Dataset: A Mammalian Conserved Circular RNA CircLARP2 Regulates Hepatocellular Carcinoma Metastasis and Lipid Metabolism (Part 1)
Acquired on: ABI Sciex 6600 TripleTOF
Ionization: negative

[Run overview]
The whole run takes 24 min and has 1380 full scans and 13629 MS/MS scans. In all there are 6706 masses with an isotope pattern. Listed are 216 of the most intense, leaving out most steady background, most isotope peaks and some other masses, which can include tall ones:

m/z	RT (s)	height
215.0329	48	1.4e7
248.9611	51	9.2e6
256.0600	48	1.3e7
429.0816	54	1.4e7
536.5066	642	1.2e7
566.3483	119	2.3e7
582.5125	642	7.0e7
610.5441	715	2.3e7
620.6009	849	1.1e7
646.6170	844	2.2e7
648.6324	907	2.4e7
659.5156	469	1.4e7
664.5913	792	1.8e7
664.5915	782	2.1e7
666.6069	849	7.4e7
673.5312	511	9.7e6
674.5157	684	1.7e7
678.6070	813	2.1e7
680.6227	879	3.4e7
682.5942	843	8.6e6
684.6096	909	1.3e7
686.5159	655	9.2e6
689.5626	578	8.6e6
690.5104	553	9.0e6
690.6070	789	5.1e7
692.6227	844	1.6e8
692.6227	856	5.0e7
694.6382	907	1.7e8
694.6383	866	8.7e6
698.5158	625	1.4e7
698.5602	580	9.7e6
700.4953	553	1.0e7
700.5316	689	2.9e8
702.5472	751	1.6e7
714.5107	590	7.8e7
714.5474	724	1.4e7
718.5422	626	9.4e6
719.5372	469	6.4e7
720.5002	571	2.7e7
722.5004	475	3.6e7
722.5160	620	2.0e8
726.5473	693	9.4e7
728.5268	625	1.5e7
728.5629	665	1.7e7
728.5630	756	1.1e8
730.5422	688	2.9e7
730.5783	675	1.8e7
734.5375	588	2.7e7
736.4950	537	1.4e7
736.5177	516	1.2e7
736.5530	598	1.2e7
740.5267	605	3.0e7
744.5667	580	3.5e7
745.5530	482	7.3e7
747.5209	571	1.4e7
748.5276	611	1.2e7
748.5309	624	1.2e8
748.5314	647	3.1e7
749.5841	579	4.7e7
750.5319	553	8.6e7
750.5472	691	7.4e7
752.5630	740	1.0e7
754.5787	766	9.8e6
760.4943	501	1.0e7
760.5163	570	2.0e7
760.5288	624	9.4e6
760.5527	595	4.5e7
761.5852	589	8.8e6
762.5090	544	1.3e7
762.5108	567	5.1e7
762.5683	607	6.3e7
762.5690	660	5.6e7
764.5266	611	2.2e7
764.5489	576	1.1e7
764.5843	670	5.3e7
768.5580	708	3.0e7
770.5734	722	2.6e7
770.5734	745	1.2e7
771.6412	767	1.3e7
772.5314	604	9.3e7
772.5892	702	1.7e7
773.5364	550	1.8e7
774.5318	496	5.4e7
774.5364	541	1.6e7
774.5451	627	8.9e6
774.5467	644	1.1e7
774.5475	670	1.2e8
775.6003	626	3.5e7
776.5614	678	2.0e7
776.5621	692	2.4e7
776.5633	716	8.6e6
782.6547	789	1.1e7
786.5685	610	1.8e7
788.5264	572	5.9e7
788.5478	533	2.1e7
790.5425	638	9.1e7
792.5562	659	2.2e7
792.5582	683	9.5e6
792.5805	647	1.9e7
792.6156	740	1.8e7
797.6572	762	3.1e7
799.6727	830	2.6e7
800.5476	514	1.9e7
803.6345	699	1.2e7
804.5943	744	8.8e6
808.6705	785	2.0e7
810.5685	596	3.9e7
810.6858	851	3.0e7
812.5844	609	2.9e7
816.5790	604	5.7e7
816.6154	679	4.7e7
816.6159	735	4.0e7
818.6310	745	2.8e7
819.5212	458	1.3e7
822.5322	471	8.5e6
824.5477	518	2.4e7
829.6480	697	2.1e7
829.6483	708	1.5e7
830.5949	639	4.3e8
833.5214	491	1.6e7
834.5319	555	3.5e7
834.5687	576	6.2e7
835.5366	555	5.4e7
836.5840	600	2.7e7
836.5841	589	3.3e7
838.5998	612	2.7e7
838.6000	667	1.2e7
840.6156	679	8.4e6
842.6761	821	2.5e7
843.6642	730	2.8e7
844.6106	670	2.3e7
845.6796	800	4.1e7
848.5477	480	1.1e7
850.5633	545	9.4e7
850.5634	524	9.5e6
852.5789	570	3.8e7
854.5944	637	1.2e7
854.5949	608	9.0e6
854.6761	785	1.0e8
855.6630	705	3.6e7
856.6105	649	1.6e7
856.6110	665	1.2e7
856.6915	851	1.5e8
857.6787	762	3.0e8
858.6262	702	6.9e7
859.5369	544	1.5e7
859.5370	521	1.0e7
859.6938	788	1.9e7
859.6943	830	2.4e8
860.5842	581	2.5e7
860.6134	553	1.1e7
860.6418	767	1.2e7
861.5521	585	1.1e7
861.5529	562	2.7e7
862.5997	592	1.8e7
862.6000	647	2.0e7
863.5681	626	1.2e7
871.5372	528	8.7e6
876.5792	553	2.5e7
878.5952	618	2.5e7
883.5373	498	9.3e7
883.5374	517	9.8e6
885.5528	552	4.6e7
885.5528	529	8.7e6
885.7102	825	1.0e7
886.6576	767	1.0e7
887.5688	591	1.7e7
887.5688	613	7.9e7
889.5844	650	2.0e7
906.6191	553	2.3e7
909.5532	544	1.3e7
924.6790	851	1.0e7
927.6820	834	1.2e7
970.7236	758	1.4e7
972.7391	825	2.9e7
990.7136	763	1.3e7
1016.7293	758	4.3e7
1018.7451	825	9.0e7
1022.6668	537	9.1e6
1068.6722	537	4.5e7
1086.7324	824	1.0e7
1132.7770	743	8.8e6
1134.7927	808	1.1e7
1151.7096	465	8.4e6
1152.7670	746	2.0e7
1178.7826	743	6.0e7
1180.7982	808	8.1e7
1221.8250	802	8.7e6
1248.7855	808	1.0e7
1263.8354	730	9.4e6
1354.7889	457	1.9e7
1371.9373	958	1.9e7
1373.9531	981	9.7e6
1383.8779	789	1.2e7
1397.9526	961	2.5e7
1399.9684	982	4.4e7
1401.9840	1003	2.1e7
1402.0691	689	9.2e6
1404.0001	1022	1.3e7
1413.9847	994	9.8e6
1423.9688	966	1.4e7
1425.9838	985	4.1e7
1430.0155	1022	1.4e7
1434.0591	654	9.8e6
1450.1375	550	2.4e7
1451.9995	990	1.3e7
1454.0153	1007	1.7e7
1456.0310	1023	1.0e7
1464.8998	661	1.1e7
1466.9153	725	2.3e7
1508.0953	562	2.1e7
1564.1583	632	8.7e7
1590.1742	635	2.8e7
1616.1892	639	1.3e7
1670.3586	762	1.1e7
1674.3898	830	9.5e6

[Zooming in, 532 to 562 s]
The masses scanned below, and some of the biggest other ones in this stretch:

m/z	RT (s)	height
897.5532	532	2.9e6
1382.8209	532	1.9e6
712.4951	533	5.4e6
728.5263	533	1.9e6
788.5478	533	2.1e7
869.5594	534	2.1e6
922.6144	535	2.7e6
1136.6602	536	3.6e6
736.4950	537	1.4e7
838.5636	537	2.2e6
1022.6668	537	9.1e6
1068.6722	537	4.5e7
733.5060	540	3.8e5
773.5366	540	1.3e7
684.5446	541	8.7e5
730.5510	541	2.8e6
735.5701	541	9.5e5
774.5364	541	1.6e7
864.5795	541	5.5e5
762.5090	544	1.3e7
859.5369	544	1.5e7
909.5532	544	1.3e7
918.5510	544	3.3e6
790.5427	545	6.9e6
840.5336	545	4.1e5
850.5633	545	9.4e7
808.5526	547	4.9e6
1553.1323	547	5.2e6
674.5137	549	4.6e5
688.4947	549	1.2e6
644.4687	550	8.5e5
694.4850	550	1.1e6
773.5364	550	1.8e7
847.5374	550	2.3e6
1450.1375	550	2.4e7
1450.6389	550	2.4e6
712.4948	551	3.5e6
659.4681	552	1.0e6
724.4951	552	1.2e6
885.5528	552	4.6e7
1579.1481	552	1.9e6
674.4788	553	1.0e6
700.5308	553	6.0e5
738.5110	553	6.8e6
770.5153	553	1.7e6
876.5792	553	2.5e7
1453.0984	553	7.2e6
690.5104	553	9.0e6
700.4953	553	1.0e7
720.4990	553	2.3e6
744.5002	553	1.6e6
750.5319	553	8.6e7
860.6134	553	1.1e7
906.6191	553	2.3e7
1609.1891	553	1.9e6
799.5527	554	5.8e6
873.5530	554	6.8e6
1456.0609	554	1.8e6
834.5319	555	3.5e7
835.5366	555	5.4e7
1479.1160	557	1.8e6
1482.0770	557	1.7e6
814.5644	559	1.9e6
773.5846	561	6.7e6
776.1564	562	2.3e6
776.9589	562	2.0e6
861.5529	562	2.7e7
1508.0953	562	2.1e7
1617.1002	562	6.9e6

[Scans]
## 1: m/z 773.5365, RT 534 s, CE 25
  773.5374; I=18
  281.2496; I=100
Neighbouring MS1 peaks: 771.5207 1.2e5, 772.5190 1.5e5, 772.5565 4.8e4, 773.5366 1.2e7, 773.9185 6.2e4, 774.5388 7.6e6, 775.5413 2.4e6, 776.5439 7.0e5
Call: C42H78O10P-; most likely C42H79O10P as [M-H]-. No structure assigned. (p = 0.93). Likely class: Glycerophospholipids.
Peaks: 281.2496 C18H33O2-; 773.5374 precursor

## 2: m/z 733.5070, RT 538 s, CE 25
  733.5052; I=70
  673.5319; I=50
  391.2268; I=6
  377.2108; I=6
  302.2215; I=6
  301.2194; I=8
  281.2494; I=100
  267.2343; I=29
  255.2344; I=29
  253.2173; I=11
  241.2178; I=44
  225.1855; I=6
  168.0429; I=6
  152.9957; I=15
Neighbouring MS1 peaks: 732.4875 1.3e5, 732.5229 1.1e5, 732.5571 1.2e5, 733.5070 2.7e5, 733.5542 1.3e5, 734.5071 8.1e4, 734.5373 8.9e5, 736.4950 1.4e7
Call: [M-H]- of PG 33:1, C39H75O10P (rule-based lipid annotation).
Peaks: 152.9957 C3H6O5P-; 241.2178 C15H29O2-; 253.2173 C16H29O2-; 255.2344 C16H31O2-; 267.2343 C17H31O2-; 281.2494 C18H33O2-; 377.2108 C18H34O6P-; 391.2268 C19H36O6P-; 733.5052 precursor

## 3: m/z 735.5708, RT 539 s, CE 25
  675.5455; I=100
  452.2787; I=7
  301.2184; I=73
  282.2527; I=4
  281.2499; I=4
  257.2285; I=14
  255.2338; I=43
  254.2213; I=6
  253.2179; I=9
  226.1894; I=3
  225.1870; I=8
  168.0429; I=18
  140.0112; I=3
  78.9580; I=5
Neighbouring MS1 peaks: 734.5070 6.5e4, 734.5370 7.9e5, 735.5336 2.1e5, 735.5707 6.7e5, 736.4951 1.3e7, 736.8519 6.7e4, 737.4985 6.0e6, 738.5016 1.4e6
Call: [M+HCOO]- of SM 33:0;O2, C38H79N2O6P (rule-based lipid annotation).
Peaks: 168.0429 C4H11NO4P-; 225.1870 C14H25O2-; 253.2179 C16H29O2-; 255.2338 C16H31O2-; 257.2285 C19H29-; 281.2499 C18H33O2-; 301.2184 C20H29O2-; 452.2787 C21H43NO7P-; 675.5455 C37H76N2O6P- (loss of C2H4O2)

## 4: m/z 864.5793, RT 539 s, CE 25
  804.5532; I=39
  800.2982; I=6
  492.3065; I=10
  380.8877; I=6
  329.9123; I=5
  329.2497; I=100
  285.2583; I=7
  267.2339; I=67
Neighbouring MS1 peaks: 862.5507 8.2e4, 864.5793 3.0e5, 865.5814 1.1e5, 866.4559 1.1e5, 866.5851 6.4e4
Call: Lipid: PC 17:1_22:5 (C47H82NO8P, [M+HCOO]-). Chain lengths come from the fragments; sn-positions and double-bond positions are open.
Peaks: 267.2339 C17H31O2-; 329.2497 C22H33O2-

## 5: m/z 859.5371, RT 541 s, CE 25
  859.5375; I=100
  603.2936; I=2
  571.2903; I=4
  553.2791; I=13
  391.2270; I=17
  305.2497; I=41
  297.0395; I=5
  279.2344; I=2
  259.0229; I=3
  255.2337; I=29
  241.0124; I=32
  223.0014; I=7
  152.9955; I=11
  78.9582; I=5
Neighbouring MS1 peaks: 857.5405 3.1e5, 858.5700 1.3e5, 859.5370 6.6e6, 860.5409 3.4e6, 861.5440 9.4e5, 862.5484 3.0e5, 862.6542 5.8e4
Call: [M-H]- of PI 16:0_20:3, C45H81O13P (rule-based lipid annotation).
Peaks: 152.9955 C3H6O5P-; 223.0014 C6H8O7P-; 241.0124 C6H10O8P-; 255.2337 C16H31O2-; 259.0229 C6H12O9P-; 279.2344 C18H31O2-; 297.0395 C9H14O9P-; 305.2497 C20H33O2-; 391.2270 C19H36O6P-; 553.2791 C25H46O11P-; 571.2903 C25H48O12P-; 859.5375 precursor

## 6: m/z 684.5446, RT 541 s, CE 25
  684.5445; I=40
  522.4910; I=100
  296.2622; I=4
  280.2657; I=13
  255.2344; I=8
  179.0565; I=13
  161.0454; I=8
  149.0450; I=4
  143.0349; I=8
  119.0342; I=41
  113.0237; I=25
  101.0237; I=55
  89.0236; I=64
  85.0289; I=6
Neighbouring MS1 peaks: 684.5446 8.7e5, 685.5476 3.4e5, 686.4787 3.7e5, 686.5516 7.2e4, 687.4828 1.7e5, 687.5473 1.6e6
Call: C39H74NO8-; most likely C39H75NO8 as [M-H]-. No structure assigned.

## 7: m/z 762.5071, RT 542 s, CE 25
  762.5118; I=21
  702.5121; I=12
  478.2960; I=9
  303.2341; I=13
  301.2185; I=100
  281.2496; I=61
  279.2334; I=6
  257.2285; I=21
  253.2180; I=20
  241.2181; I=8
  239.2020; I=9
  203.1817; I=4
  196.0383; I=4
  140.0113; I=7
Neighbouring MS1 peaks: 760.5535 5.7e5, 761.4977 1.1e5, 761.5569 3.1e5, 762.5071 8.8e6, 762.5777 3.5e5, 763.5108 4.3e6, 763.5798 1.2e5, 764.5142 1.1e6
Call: Composition C43H73NO8P-; not identified further. (p = 1.00). Likely class: Glycerophospholipids.
Peaks: 140.0113 C2H7NO4P-; 196.0383 C5H11NO5P-; 203.1817 C15H23-; 239.2020 C15H27O2-; 241.2181 C15H29O2-; 253.2180 C16H29O2-; 257.2285 C19H29-; 279.2334 C18H31O2-; 281.2496 C18H33O2-; 301.2185 C20H29O2-; 303.2341 C20H31O2-; 478.2960 C23H45NO7P-; 762.5118 precursor

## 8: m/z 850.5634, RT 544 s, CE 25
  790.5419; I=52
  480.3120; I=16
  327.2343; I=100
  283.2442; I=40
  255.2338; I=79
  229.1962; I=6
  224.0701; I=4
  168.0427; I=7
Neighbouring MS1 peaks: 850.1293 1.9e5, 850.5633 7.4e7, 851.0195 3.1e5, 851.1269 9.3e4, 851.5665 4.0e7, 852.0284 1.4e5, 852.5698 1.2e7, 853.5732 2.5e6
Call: The fragments point to phosphatidylcholine: PC 16:0_22:6, C46H80NO8P, [M+HCOO]-. Chain lengths come from the fragments; sn-positions and double-bond positions are open.
Peaks: 168.0427 C4H11NO4P-; 229.1962 C17H25-; 255.2338 C16H31O2-; 283.2442 C21H31-; 327.2343 C22H31O2-; 790.5419 C45H77NO8P- (loss of C2H4O2)

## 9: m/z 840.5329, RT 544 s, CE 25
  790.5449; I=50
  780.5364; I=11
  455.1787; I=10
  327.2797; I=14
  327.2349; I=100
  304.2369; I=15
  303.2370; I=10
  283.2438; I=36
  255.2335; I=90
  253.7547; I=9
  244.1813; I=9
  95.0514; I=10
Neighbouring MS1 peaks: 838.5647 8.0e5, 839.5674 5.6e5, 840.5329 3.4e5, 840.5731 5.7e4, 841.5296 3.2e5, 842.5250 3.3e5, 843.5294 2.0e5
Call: Comes out with scan 8, and together they fit one molecule, C46H80NO8P, as [M+HCOO]- there and [M+Cl]- here. The ion is then C46H80ClNO8P-.
Peaks: 95.0514 C6H7O-; 255.2335 C16H31O2-; 283.2438 C21H31-; 327.2349 C22H31O2-

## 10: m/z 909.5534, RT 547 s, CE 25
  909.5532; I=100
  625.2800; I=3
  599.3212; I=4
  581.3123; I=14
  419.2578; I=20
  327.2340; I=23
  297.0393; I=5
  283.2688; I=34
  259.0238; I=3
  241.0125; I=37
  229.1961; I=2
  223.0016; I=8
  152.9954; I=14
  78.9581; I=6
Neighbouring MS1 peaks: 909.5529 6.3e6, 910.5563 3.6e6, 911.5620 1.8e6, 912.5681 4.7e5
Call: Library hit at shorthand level: PI 40:6 | C49H83O13P | [M-H]-. Compound class: phosphatidylinositol.
Peaks: 152.9954 C3H6O5P-; 223.0016 C6H8O7P-; 229.1961 C17H25-; 241.0125 C6H10O8P-; 259.0238 C6H12O9P-; 297.0393 C9H14O9P-; 327.2340 C22H31O2-; 419.2578 C21H40O6P-; 599.3212 C27H52O12P-; 909.5532 precursor

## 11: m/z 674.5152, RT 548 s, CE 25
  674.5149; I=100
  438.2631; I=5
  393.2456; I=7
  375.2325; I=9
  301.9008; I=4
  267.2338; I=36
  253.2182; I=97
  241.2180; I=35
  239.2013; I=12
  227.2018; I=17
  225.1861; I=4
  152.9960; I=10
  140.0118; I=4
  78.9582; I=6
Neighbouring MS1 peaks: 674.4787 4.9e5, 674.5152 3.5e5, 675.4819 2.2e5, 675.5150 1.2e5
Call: C37H73NO7P-; most likely C37H74NO7P as [M-H]-. No structure assigned. (p = 0.95). Likely class: Glycerophospholipids.
Peaks: 152.9960 C3H6O5P-; 225.1861 C14H25O2-; 227.2018 C14H27O2-; 241.2180 C15H29O2-; 253.2182 C16H29O2-; 267.2338 C17H31O2-; 375.2325 C19H36O5P-; 438.2631 C20H41NO7P-; 674.5149 precursor

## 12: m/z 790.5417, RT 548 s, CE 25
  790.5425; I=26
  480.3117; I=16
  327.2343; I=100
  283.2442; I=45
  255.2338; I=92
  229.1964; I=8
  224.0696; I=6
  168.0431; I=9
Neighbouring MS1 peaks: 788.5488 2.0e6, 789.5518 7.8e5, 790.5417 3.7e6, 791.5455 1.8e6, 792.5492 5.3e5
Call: Comes out with scan 8, whose fragments include this mass, so it may be a piece formed before the scan. From this scan alone: Composition C45H77NO8P-; not identified further. (p = 1.00). Likely class: Glycerophospholipids.
Peaks: 168.0431 C4H11NO4P-; 224.0696 C7H15NO5P-; 229.1964 C17H25-; 255.2338 C16H31O2-; 283.2442 C21H31-; 327.2343 C22H31O2-; 480.3117 C23H47NO7P-; 790.5425 precursor

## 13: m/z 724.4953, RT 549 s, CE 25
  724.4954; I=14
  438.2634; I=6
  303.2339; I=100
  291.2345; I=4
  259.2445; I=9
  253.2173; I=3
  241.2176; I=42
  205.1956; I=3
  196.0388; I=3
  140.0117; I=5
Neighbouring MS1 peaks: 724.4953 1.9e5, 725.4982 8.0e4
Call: The fragments point to phosphatidylethanolamine: PE 15:0_20:4, C40H72NO8P, [M-H]-. Double-bond positions are not determined.
Peaks: 140.0117 C2H7NO4P-; 241.2176 C15H29O2-; 259.2445 C19H31-; 303.2339 C20H31O2-; 438.2634 C20H41NO7P-; 724.4954 precursor

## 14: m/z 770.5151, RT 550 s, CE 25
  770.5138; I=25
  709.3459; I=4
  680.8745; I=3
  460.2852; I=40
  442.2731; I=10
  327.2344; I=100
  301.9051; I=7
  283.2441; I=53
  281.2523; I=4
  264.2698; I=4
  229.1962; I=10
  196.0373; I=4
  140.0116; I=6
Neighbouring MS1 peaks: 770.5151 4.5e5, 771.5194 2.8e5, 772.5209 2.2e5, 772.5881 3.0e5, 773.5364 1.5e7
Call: C45H73NO7P-; most likely C45H74NO7P as [M-H]-. No structure assigned. (p = 0.97). Likely class: Glycerophospholipids.
Peaks: 140.0116 C2H7NO4P-; 229.1962 C17H25-; 283.2441 C21H31-; 327.2344 C22H31O2-; 442.2731 C23H41NO5P-; 460.2852 C23H43NO6P-; 770.5138 precursor

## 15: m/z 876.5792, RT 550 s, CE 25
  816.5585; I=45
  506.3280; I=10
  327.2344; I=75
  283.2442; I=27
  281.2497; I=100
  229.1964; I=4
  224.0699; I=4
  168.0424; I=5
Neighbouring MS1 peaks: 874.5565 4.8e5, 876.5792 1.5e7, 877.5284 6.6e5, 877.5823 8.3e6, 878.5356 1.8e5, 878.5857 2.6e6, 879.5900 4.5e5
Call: Level 3: PC 18:1_22:6 | C48H82NO8P | [M+HCOO]-.
Peaks: 224.0699 C7H15NO5P-; 229.1964 C17H25-; 281.2497 C18H33O2-; 283.2442 C21H31-; 327.2344 C22H31O2-; 816.5585 C47H79NO8P- (loss of C2H4O2)

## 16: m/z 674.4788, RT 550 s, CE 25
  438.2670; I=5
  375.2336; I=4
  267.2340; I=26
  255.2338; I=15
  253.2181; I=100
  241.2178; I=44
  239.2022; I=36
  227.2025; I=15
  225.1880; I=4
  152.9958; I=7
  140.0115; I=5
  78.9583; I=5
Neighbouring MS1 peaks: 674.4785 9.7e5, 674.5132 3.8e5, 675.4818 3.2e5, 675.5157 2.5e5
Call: Lipid: PE 31:1 (C36H70NO8P, [M-H]-).
Peaks: 78.9583 O3P-; 140.0115 C2H7NO4P-; 152.9958 C3H6O5P-; 227.2025 C14H27O2-; 239.2022 C15H27O2-; 241.2178 C15H29O2-; 253.2181 C16H29O2-; 255.2338 C16H31O2-; 267.2340 C17H31O2-

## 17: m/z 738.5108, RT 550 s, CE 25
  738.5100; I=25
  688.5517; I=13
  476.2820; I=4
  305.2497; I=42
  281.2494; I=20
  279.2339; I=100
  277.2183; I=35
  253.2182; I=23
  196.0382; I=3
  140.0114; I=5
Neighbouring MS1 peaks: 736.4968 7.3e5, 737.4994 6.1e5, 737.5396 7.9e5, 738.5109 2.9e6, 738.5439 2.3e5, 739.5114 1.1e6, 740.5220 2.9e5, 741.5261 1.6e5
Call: Lipid: PE 18:2_18:2 (C41H74NO8P, [M-H]-). Chain lengths come from the fragments; sn-positions and double-bond positions are open.
Peaks: 140.0114 C2H7NO4P-; 253.2182 C16H29O2-; 277.2183 C18H29O2-; 279.2339 C18H31O2-; 281.2494 C18H33O2-; 305.2497 C20H33O2-; 738.5100 precursor

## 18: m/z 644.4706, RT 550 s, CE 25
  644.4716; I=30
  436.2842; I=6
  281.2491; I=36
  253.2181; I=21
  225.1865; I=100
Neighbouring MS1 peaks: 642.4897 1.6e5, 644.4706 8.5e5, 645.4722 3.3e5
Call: C35H67NO7P-; most likely C35H68NO7P as [M-H]-. No structure assigned. (p = 1.00). Likely class: Glycerophospholipids.
Peaks: 225.1865 C14H25O2-; 253.2181 C16H29O2-; 281.2491 C18H33O2-; 436.2842 C21H43NO6P-; 644.4716 precursor

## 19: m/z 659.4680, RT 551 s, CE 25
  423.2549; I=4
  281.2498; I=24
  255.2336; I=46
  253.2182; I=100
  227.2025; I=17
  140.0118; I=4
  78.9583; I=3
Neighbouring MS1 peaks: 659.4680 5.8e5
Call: C36H68O8P-; most likely C36H69O8P as [M-H]-. No structure assigned. (p = 0.97). Likely class: Glycerophospholipids.
Peaks: 227.2025 C14H27O2-; 253.2182 C16H29O2-; 255.2336 C16H31O2-; 281.2498 C18H33O2-
Candidates for C36H69O8P [M-H]-, with the chance of each: CCCCC=CCCCCCCCCCC(=O)OC(COC(=O)CCCCCCCCCCCCCCC)COP(=O)(O)OC, p=29%; not listed, p=71%

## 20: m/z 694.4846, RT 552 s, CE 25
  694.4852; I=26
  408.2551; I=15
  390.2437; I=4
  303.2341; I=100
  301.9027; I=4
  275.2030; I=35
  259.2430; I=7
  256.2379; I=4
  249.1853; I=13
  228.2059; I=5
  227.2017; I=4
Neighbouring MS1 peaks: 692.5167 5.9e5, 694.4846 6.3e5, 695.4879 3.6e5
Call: C39H69NO7P-; most likely C39H70NO7P as [M-H]-. No structure assigned. (p = 0.97). Likely class: Glycerophospholipids.
Peaks: 227.2017 C14H27O2-; 259.2430 C19H31-; 275.2030 C18H27O2-; 303.2341 C20H31O2-; 390.2437 C19H37NO5P-; 694.4852 precursor

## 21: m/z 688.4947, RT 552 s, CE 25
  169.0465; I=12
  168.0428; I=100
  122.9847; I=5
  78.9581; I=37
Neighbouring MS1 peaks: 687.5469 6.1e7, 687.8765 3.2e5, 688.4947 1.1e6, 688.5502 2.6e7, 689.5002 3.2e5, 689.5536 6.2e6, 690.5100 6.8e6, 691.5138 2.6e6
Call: Tentative composition C37H71NO8P-. This ion alone may not settle the call. (p = 0.56) The spectrum may be mixed.
Peaks: 122.9847 C2H4O4P-; 168.0428 C4H11NO4P-

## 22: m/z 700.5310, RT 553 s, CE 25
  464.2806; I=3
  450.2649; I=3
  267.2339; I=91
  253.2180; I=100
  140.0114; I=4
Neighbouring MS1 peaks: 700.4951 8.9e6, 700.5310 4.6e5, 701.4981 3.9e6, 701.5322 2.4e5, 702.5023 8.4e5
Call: C39H75NO7P-; most likely C39H76NO7P as [M-H]-. No structure assigned. (p = 0.99). Likely class: Glycerophospholipids.
Peaks: 253.2180 C16H29O2-; 267.2339 C17H31O2-

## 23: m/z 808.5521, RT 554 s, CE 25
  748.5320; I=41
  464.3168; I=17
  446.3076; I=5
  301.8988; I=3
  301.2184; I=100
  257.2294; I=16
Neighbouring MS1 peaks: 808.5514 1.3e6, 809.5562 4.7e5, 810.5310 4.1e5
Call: Tentatively the lipid PC O-36:6 (C44H78NO7P, [M+HCOO]-). (p = 0.53).
Peaks: 301.2184 C20H29O2-; 464.3168 C23H47NO6P-; 748.5320 C43H75NO7P- (loss of C2H4O2)

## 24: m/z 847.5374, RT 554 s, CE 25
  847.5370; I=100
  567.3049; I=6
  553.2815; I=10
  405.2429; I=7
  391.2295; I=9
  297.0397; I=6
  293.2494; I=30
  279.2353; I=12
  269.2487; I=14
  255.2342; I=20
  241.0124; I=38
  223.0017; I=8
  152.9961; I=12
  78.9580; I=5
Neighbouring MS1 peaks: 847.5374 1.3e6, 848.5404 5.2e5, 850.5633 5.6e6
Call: Level 3: PI 35:2 | C44H81O13P | [M-H]-. Only the total of carbons and double bonds is known.
Peaks: 152.9961 C3H6O5P-; 223.0017 C6H8O7P-; 241.0124 C6H10O8P-; 255.2342 C16H31O2-; 269.2487 C17H33O2-; 293.2494 C19H33O2-; 297.0397 C9H14O9P-; 391.2295 C26H31O3-; 405.2429 C20H38O6P-; 553.2815 C25H46O11P-; 847.5370 precursor

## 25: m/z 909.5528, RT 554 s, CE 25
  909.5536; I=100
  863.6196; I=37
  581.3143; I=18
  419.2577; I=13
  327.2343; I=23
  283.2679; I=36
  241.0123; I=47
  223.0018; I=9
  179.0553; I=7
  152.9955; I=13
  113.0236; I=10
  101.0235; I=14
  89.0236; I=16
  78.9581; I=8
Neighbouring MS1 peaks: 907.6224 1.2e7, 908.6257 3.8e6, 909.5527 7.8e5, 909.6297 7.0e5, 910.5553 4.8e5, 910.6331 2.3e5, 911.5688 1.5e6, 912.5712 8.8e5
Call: Composition C49H82O13P-; not identified further.

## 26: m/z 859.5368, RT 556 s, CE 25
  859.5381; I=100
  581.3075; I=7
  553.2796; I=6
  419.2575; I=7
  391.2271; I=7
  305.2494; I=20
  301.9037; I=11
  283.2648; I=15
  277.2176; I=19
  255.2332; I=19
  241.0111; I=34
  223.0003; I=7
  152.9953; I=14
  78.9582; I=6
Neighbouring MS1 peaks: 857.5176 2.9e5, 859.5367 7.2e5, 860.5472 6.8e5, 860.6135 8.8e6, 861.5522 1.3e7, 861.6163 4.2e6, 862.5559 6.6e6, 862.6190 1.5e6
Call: Composition C45H80O13P-; not identified further. (p = 0.99). Likely class: Glycerophospholipids.
Peaks: 152.9953 C3H6O5P-; 255.2332 C16H31O2-; 277.2176 C18H29O2-; 283.2648 C18H35O2-; 305.2494 C20H33O2-; 391.2271 C19H36O6P-; 419.2575 C21H40O6P-; 553.2796 C25H46O11P-; 859.5381 precursor

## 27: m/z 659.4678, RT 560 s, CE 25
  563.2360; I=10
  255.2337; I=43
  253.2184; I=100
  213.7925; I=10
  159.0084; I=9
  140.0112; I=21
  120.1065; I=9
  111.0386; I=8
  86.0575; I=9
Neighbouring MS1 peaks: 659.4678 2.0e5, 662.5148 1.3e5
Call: C36H68O8P-; most likely C36H69O8P as [M-H]-. No structure assigned. (p = 0.74). Likely class: Glycerophospholipids.
Peaks: 140.0112 C6H4O4-•; 253.2184 C16H29O2-; 255.2337 C16H31O2-
Candidates for C36H69O8P [M-H]-, with the chance of each: CCCCC=CCCCCCCCCCC(=O)OC(COC(=O)CCCCCCCCCCCCCCC)COP(=O)(O)OC, p=27%; CCCCCCC=CCCCCCCCC(=O)OC(COC(=O)CCCCCCCCCCCCCC)COP(=O)(O)OCC, p=4%; CCCCCCC=CCCCCCCCC(=O)OC(COC(=O)CCCCCCCCCCCCCCC)COP(=O)(O)OC, p=4%; not listed, p=65%

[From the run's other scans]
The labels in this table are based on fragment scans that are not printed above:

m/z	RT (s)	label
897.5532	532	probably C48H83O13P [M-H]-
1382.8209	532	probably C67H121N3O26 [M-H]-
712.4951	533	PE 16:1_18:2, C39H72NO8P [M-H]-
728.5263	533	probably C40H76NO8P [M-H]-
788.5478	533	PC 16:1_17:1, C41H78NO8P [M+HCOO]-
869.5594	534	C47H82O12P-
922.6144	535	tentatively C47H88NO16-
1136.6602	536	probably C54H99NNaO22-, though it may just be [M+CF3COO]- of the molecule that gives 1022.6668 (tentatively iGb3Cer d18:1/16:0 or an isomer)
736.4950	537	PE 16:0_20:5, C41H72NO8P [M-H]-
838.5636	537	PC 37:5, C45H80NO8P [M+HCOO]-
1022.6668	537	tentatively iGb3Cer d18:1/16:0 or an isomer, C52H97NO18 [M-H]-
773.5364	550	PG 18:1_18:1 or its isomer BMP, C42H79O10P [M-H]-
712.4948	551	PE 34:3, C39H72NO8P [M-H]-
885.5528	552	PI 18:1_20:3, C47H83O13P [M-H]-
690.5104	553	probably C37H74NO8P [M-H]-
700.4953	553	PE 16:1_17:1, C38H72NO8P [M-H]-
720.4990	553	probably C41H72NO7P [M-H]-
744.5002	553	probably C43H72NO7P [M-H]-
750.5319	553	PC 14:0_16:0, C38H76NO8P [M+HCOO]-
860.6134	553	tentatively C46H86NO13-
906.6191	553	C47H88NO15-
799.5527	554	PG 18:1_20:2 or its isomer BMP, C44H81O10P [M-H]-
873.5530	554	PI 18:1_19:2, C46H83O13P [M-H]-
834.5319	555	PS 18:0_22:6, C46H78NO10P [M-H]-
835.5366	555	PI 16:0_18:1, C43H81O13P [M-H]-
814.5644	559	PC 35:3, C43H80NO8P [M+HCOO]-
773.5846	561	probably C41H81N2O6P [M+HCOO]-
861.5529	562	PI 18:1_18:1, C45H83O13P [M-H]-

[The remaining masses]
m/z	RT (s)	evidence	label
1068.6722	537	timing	probably [M+HCOO]- of the molecule that gives 1022.6668 (tentatively iGb3Cer d18:1/16:0 or an isomer)
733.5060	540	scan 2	PG 33:1 or its isomer BMP, C39H75O10P [M-H]-
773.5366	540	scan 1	probably C42H79O10P [M-H]-
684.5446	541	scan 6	probably C39H75NO8 [M-H]-
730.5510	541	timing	probably [M+HCOO]- of the molecule that gives 684.5446 (C39H75NO8)
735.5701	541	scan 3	SM 33:0;O2, C38H79N2O6P [M+HCOO]-
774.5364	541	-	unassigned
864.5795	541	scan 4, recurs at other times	PC 17:1_22:5, C47H82NO8P [M+HCOO]- (perhaps background, or a peak's tail)
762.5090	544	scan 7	C43H73NO8P-
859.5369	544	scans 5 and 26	PI 16:0_20:3, C45H81O13P [M-H]-
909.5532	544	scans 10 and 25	putatively PI 40:6, C49H83O13P [M-H]-
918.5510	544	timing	probably [M+HCOO+HCOONa]- of the molecule that gives 850.5633 (PC 16:0_22:6)
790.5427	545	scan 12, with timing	C45H77NO8P-, probably an in-source fragment of the molecule that gives 850.5633 (PC 16:0_22:6)
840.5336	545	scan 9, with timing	probably [M+Cl]- of the molecule that gives 850.5633 (PC 16:0_22:6)
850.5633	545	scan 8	PC 16:0_22:6, C46H80NO8P [M+HCOO]-
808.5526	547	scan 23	tentatively PC O-36:6, C44H78NO7P [M+HCOO]-
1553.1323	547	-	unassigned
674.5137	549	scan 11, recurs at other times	probably C37H74NO7P [M-H]- (perhaps background, or a peak's tail)
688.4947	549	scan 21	tentatively C37H71NO8P- (the spectrum may be mixed)
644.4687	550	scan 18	probably C35H68NO7P [M-H]-
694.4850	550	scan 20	probably C39H70NO7P [M-H]-
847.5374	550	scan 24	PI 35:2, C44H81O13P [M-H]-
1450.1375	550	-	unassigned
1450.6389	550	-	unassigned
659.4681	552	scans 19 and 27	probably C36H69O8P [M-H]-
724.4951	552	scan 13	PE 15:0_20:4, C40H72NO8P [M-H]-
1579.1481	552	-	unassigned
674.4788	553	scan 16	PE 31:1, C36H70NO8P [M-H]-
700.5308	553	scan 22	probably C39H76NO7P [M-H]-
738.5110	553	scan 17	PE 18:2_18:2, C41H74NO8P [M-H]-
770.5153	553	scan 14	probably C45H74NO7P [M-H]-
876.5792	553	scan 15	PC 18:1_22:6, C48H82NO8P [M+HCOO]-
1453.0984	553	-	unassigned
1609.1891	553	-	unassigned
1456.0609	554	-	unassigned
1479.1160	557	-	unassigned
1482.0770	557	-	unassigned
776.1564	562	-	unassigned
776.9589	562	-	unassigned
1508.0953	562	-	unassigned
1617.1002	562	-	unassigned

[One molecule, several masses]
- At 537 s, 2 masses probably come from one molecule, tentatively iGb3Cer d18:1/16:0 or an isomer (C52H97NO18): 1022.6668 [M-H]- and 1068.6722 [M+HCOO]-.
- At 541 s, 2 masses probably come from one molecule, C39H75NO8: 684.5446 [M-H]- and 730.5510 [M+HCOO]-.
- At 545 s, 4 masses probably come from one molecule, PC 16:0_22:6 (C46H80NO8P): 850.5633 [M+HCOO]-, 840.5336 [M+Cl]-, 918.5510 [M+HCOO+HCOONa]- and 790.5427 fragment.